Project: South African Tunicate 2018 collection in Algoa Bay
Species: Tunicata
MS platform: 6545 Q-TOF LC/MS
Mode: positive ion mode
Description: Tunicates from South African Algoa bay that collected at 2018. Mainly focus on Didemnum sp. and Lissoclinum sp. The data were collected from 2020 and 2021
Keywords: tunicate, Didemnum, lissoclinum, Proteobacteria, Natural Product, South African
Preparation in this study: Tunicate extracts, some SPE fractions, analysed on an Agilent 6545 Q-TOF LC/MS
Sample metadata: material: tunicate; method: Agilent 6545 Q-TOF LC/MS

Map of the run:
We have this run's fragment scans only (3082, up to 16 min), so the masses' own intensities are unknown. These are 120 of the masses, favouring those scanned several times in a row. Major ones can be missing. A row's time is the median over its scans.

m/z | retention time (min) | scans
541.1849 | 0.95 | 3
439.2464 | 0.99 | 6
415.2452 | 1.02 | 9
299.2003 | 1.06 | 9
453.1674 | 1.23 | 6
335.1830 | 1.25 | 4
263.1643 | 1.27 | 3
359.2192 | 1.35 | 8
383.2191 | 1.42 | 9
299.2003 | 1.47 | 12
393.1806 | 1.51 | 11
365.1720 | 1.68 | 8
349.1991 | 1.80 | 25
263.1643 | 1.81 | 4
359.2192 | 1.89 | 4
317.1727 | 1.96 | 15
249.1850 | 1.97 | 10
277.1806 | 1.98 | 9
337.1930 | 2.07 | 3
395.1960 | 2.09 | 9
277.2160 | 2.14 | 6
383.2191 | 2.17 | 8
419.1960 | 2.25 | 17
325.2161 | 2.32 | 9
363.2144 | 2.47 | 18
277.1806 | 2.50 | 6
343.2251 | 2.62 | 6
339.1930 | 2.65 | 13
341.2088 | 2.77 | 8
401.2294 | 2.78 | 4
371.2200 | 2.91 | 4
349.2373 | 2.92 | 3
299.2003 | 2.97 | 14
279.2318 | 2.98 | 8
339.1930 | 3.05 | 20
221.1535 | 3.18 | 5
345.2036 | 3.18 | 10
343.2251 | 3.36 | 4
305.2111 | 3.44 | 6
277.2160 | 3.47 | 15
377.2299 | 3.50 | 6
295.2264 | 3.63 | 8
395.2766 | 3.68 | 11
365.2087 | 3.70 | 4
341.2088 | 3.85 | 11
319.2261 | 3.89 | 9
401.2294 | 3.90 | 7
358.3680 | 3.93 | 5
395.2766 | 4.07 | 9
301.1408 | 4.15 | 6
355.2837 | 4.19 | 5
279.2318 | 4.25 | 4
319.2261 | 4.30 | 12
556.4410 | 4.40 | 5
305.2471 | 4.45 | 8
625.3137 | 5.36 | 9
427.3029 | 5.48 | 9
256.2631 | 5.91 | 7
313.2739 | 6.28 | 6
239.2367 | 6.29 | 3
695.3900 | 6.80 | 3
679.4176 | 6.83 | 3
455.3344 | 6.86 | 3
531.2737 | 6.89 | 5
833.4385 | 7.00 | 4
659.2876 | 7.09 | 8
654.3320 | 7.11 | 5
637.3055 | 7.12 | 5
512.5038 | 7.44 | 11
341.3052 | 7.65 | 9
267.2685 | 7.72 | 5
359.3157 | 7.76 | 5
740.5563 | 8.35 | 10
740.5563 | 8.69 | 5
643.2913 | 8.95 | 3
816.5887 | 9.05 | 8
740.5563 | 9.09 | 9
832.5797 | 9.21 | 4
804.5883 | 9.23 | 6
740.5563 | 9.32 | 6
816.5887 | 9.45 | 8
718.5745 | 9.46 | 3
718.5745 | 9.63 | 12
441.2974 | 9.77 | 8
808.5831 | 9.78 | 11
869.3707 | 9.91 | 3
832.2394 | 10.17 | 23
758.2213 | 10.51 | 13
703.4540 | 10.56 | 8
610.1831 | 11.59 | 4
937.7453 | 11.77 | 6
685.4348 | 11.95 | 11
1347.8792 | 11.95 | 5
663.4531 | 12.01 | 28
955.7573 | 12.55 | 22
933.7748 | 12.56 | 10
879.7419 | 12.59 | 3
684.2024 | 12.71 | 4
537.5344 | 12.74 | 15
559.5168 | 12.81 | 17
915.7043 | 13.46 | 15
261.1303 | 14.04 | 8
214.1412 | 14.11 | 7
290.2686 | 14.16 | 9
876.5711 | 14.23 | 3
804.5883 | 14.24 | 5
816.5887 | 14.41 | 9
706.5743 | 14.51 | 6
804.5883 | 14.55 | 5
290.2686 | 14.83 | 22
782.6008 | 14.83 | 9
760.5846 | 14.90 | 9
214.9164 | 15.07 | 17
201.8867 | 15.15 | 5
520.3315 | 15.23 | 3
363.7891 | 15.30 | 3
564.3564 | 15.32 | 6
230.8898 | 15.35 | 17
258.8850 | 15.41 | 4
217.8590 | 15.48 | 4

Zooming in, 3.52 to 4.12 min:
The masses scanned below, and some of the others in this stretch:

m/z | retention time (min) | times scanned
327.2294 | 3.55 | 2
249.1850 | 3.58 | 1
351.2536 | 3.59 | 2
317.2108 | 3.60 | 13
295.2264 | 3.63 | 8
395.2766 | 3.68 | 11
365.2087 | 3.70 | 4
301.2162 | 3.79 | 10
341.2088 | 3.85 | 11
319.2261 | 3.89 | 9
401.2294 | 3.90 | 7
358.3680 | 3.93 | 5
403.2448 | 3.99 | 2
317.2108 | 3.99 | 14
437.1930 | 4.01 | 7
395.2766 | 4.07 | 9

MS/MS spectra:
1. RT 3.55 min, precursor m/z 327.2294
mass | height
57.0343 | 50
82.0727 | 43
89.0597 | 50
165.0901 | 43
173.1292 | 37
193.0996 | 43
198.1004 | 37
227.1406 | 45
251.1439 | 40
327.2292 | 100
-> Ion formula probably C20H32NaO2+.

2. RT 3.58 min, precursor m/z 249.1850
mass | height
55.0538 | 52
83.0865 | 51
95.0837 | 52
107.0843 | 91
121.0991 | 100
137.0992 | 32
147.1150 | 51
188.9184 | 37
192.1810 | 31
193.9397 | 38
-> Ion formula probably C16H25O2+. Some main peaks are unassigned, so the spectrum may be mixed.

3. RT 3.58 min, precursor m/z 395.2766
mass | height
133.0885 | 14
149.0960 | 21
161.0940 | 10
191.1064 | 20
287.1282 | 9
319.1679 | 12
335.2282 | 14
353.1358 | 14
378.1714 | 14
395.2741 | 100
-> Low-mass fragments fit 149.0960 C10H13O+. No formula scored well. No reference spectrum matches.

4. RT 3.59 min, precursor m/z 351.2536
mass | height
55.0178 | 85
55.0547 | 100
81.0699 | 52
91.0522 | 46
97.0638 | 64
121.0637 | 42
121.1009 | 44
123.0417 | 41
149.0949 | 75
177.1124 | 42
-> Composition C21H35O4+; not identified further.
Peak formulas, by exact mass: 121.1009 = C9H13+; 97.0638 = C6H9O+; 81.0699 = C6H9+; 55.0547 = C4H7+; 55.0178 = C3H3O+

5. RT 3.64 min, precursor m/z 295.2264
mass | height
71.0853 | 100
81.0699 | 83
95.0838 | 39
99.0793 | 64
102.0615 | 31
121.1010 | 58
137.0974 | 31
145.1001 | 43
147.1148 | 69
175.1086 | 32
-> Composition C18H31O3+; not identified further.

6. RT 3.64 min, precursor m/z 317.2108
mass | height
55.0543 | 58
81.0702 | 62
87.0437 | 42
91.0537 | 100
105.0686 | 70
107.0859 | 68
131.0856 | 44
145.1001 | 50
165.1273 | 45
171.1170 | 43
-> Composition C20H29O3+; not identified further.
Peak formulas, by exact mass: 171.1170 = C13H15+; 165.1273 = C11H17O+; 145.1001 = C11H13+; 131.0856 = C10H11+; 107.0859 = C8H11+; 91.0537 = C7H7+; 87.0437 = C4H7O2+; 81.0702 = C6H9+; 55.0543 = C4H7+

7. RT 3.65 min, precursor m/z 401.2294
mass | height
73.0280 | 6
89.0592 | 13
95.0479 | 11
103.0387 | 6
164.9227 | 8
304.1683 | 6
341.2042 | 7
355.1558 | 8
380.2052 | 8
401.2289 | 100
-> Low-mass fragments fit 103.0387 C4H7O3+, 89.0592 C4H9O2+, 73.0280 C3H5O2+. No formula scored well. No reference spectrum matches.

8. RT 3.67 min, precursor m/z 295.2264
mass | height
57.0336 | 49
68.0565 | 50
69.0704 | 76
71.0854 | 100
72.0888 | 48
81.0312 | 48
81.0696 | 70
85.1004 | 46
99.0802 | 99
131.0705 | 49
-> Composition C18H31O3+; not identified further.
Peak formulas, by exact mass: 131.0705 = C6H11O3+; 99.0802 = C6H11O+; 85.1004 = C6H13+; 81.0696 = C6H9+; 71.0854 = C5H11+; 69.0704 = C5H9+; 57.0336 = C3H5O+

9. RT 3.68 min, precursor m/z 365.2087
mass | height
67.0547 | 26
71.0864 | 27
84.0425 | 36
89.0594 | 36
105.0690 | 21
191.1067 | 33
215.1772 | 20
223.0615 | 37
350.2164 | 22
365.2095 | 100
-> Low-mass fragments fit 105.0690 C8H9+, 89.0594 C4H9O2+, 67.0547 C5H7+. No formula scored well. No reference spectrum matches.

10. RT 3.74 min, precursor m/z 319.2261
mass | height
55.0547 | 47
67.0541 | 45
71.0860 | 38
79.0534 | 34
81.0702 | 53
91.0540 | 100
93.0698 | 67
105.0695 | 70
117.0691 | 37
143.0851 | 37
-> Composition C20H31O3+; not identified further.
Peak formulas, by exact mass: 143.0851 = C11H11+; 117.0691 = C9H9+; 105.0695 = C8H9+; 93.0698 = C7H9+; 91.0540 = C7H7+; 81.0702 = C6H9+; 79.0534 = C6H7+; 71.0860 = C5H11+; 67.0541 = C5H7+; 55.0547 = C4H7+

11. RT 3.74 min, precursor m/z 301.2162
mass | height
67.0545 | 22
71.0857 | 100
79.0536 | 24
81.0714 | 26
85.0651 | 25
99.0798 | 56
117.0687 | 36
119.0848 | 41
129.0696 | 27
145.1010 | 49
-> Composition C20H29O2+; not identified further.
Peak formulas, by exact mass: 145.1010 = C11H13+; 129.0696 = C10H9+; 119.0848 = C9H11+; 99.0798 = C6H11O+; 85.0651 = C5H9O+; 79.0536 = C6H7+; 71.0857 = C5H11+; 67.0545 = C5H7+

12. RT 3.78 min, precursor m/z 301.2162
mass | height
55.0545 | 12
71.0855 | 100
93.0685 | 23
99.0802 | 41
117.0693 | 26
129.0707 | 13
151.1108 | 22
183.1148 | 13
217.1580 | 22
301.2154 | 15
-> Composition C20H29O2+; not identified further.
Peak formulas, by exact mass: 301.2154 = precursor; 217.1580 = C15H21O+ (loss of C5H8O); 151.1108 = C10H15O+; 129.0707 = C10H9+; 117.0693 = C9H9+; 99.0802 = C6H11O+; 71.0855 = C5H11+; 55.0545 = C4H7+

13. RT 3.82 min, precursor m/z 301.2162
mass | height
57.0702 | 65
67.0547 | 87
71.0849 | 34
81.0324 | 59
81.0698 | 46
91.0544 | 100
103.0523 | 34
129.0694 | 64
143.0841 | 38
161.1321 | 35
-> Composition C20H29O2+; not identified further.
Peak formulas, by exact mass: 161.1321 = C12H17+; 129.0694 = C10H9+; 91.0544 = C7H7+; 81.0698 = C6H9+; 71.0849 = C5H11+; 67.0547 = C5H7+; 57.0702 = C4H9+

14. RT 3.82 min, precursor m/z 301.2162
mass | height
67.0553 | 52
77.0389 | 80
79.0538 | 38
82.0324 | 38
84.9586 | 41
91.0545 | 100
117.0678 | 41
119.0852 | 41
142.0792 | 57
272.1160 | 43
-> Composition C20H29O2+; not identified further.

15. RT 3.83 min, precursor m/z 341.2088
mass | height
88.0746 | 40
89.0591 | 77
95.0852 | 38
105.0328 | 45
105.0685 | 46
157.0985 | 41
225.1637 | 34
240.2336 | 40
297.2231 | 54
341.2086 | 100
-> Ion formula probably C20H30NaO3+.

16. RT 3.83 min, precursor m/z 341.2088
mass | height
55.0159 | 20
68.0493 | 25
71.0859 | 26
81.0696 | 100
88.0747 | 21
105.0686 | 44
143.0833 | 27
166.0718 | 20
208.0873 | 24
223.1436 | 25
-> Ion formula probably C20H30NaO3+. This scan alone may not settle the call.

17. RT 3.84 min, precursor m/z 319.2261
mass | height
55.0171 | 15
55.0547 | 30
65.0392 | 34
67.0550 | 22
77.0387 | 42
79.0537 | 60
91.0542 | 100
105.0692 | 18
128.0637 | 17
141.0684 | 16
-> Ion C20H31O3+, likely [M+H]+ of C20H30O3; structure open.
Peak formulas, by exact mass: 105.0692 = C8H9+; 91.0542 = C7H7+; 79.0537 = C6H7+; 77.0387 = C6H5+; 67.0550 = C5H7+; 65.0392 = C5H5+; 55.0547 = C4H7+; 55.0171 = C3H3O+

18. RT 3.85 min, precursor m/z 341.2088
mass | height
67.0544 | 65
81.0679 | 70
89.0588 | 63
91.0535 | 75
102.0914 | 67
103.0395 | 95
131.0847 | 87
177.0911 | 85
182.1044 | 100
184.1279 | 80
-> Elutes with scan 17, and together they fit one molecule, C20H30O3, as [M+H]+ there and [M+Na]+ here. The ion is then C20H30NaO3+.

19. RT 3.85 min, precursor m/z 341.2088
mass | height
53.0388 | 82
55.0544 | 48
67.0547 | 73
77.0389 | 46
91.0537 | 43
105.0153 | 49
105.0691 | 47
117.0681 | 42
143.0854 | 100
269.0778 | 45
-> Elutes with scan 17, and the two masses fit one molecule, C20H30O3, as [M+H]+ there and [M+Na]+ here. Without that clue: Low-mass fragments fit 143.0854 C11H11+, 105.0691 C8H9+, 91.0537 C7H7+, 77.0389 C6H5+, 67.0547 C5H7+, 55.0544 C4H7+, 53.0388 C4H5+. No formula scored well. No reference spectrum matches.

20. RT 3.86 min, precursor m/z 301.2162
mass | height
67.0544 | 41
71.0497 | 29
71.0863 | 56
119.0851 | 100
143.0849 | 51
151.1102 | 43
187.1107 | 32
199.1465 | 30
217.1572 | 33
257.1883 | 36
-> Ion formula probably C20H29O2+.

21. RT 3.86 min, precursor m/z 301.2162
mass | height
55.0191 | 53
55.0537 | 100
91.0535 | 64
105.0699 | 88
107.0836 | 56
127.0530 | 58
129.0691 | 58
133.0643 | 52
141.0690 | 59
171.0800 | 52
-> Low-mass fragments fit 141.0690 C11H9+, 129.0691 C10H9+, 105.0699 C8H9+, 91.0535 C7H7+, 55.0537 C4H7+. No formula scored well. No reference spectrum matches.

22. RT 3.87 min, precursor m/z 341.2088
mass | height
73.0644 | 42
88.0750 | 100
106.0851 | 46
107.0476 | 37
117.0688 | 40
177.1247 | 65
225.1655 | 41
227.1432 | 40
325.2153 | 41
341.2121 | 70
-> Elutes with scan 17, and together they fit one molecule, C20H30O3, as [M+H]+ there and [M+Na]+ here. Without that clue: Low-mass fragments fit 88.0750 C4H10NO+. No formula scored well. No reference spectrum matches.

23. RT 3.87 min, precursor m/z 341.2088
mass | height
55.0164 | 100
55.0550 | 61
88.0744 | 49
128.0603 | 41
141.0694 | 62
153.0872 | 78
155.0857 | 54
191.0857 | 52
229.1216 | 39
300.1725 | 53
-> Appears at about the same time as scan 17, and the two masses fit one molecule, C20H30O3, as [M+H]+ there and [M+Na]+ here. So this ion is probably C20H30NaO3+.
Peak formulas, by exact mass: 229.1216 = C15H17O2+; 155.0857 = C12H11+; 141.0694 = C11H9+; 55.0550 = C4H7+

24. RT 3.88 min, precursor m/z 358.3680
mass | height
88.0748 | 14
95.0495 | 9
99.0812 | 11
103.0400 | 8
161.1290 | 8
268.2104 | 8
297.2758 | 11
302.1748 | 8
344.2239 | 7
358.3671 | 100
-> Ion formula probably C22H48NO2+.

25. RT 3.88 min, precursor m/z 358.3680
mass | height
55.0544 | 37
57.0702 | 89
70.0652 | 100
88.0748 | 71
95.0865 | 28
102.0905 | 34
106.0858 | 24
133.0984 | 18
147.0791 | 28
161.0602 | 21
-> Ion C22H48NO2+, likely [M+H]+ of C22H47NO2; structure open.
Possible structures for C22H47NO2 [M+H]+ (probability): Stearyldiethanolamine, CCCCCCCCCCCCCCCCCCN(CCO)CCO 15%; other 85%
Peak formulas, by exact mass: 106.0858 = C4H12NO2+; 102.0905 = C5H12NO+; 88.0748 = C4H10NO+; 70.0652 = C4H8N+; 57.0702 = C4H9+; 55.0544 = C4H7+

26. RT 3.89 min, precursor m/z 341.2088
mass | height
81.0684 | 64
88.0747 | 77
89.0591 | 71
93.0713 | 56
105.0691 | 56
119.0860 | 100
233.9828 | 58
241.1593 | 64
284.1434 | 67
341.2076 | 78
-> Appears at about the same time as scan 17, and the two masses fit one molecule, C20H30O3, as [M+H]+ there and [M+Na]+ here. That would make the ion C20H30NaO3+.

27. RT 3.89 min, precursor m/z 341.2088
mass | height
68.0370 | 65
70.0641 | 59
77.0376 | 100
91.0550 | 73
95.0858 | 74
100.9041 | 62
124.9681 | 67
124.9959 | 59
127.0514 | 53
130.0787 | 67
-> Appears at about the same time as scan 17, and the two masses fit one molecule, C20H30O3, as [M+H]+ there and [M+Na]+ here. From this scan alone: Low-mass fragments fit 95.0858 C7H11+, 91.0550 C7H7+. No formula scored well. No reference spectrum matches.

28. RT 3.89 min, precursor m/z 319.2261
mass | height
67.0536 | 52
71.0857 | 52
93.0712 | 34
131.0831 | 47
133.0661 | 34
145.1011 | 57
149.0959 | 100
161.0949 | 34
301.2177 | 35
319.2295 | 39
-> Composition C20H31O3+; not identified further.

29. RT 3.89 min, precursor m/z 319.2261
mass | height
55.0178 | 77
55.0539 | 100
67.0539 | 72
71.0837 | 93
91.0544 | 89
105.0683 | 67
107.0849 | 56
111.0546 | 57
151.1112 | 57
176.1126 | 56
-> Composition C20H31O3+; not identified further.
Peak formulas, by exact mass: 151.1112 = C10H15O+; 107.0849 = C8H11+; 91.0544 = C7H7+; 67.0539 = C5H7+; 55.0539 = C4H7+; 55.0178 = C3H3O+

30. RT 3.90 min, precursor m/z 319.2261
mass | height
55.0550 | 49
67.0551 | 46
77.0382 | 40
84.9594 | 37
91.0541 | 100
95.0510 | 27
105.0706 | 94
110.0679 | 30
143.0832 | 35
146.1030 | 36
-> Composition C20H31O3+; not identified further.
Peak formulas, by exact mass: 105.0706 = C8H9+; 91.0541 = C7H7+; 77.0382 = C6H5+; 67.0551 = C5H7+; 55.0550 = C4H7+

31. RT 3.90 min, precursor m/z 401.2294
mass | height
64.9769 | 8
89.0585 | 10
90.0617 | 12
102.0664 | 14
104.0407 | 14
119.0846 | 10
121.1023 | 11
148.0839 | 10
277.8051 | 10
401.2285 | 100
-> Low-mass fragments fit 119.0846 C9H11+. No formula scored well. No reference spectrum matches.

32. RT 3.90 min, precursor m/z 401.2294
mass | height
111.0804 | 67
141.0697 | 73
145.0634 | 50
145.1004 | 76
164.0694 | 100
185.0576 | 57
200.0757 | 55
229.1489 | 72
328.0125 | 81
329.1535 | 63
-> Low-mass fragments fit 145.1004 C11H13+, 141.0697 C11H9+, 111.0804 C7H11O+. No formula scored well. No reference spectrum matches.

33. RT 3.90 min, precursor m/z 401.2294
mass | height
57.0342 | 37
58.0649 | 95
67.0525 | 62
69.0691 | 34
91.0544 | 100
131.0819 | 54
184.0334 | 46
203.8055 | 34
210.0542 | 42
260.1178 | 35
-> Low-mass fragments fit 91.0544 C7H7+, 69.0691 C5H9+, 58.0649 C3H8N+, 57.0342 C3H5O+. No formula scored well. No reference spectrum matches.

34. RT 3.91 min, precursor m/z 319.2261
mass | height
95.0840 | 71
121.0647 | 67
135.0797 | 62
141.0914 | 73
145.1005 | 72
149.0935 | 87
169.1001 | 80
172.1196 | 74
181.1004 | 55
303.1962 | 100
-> Composition C20H31O3+; not identified further.

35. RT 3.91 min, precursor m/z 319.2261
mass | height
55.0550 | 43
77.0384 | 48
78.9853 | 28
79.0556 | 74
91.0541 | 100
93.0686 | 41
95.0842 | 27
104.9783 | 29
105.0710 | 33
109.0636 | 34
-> Ion C20H31O3+, likely [M+H]+ of C20H30O3; structure open.

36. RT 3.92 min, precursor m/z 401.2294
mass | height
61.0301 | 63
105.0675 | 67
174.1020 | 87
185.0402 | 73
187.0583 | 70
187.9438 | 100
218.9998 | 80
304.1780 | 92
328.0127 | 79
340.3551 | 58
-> Ion formula probably C22H34NaO5+.

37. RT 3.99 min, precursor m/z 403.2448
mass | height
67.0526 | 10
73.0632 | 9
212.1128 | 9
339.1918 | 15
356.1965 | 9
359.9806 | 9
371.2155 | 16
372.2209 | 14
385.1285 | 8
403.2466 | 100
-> Ion formula probably C22H36NaO5+.

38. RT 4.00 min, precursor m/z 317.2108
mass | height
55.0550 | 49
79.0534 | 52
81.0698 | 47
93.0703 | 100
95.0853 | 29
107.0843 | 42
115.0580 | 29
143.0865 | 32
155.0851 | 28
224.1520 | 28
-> Composition C20H29O3+; not identified further.
Possible structures for C20H28O3 [M+H]+ (probability): Petasin, C=C(C)C1CC2(C)C(=CC1=O)CCC(OC(=O)C(C)=CC)C2C 9%; Cinerin i, CC=CCC1=C(C)C(OC(=O)C2C(C=C(C)C)C2(C)C)CC1=O 5%; other 86%
Peak formulas, by exact mass: 155.0851 = C12H11+; 95.0853 = C7H11+; 93.0703 = C7H9+; 81.0698 = C6H9+; 79.0534 = C6H7+; 55.0550 = C4H7+

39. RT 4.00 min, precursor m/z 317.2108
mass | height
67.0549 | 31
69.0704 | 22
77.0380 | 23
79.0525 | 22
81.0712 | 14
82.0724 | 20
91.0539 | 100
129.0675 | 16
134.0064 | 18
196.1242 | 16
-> Composition C20H29O3+; not identified further.
Possible structures for C20H32O5 [M+H-2H2O]+ (probability): PGI2, CCCCCC(O)C=CC1C(O)CC2OC(=CCCCC(=O)O)CC21 18%; Prostaglandin E2, CCCCCC(O)C=CC1C(O)CC(=O)C1CC=CCCCC(=O)O 5%; Prostaglandin H2, CCCCCC(O)C=CC1C2CC(OO2)C1CC=CCCCC(=O)O 5%; PGD2 (LMFA03010004), CCCCCC(O)C=CC1C(=O)CC(O)C1CC=CCCCC(=O)O 5%; other 67%
Peak formulas, by exact mass: 196.1242 = C15H16+•; 91.0539 = C7H7+; 77.0380 = C6H5+; 69.0704 = C5H9+; 67.0549 = C5H7+

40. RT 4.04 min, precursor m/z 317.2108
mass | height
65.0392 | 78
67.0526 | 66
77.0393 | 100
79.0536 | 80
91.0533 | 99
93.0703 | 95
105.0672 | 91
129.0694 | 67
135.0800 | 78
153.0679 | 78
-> Composition C20H29O3+; not identified further.
Peak formulas, by exact mass: 135.0800 = C9H11O+; 129.0694 = C10H9+; 93.0703 = C7H9+; 91.0533 = C7H7+; 79.0536 = C6H7+; 77.0393 = C6H5+; 65.0392 = C5H5+

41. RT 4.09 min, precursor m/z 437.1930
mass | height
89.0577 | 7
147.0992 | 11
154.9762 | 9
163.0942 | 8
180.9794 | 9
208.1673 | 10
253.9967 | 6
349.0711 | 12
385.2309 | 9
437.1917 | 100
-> Ion formula probably C24H30NaO6+. This scan alone may not settle the call.

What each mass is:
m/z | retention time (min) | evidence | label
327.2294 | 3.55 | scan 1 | tentatively C20H32NaO2+
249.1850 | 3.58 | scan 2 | tentatively C16H25O2+ (the spectrum may be mixed)
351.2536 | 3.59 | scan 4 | C21H35O4+
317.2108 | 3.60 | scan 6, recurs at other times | C20H29O3+ (perhaps background, or a peak's tail)
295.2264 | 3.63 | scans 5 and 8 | probably C18H31O3+
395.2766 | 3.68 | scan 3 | no label
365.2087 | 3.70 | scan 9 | no label
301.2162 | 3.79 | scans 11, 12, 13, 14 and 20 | C20H29O2+
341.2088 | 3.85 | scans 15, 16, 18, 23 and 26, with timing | probably [M+Na]+ of the molecule that gives 319.2261 (C20H30O3)
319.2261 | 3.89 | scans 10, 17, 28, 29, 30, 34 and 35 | probably C20H30O3 [M+H]+
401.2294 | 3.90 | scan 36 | tentatively C22H34NaO5+
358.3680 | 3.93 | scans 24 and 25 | probably C22H47NO2 [M+H]+
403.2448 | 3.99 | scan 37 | tentatively C22H36NaO5+
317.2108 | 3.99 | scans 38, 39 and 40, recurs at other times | C20H29O3+ (perhaps background, or a peak's tail)
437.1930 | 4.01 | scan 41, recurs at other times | tentatively C24H30NaO6+ (perhaps background, or a peak's tail)
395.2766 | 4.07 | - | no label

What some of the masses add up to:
- At 3.89 min, 2 masses probably come from one molecule, C20H30O3: 319.2261 [M+H]+ and 341.2088 [M+Na]+.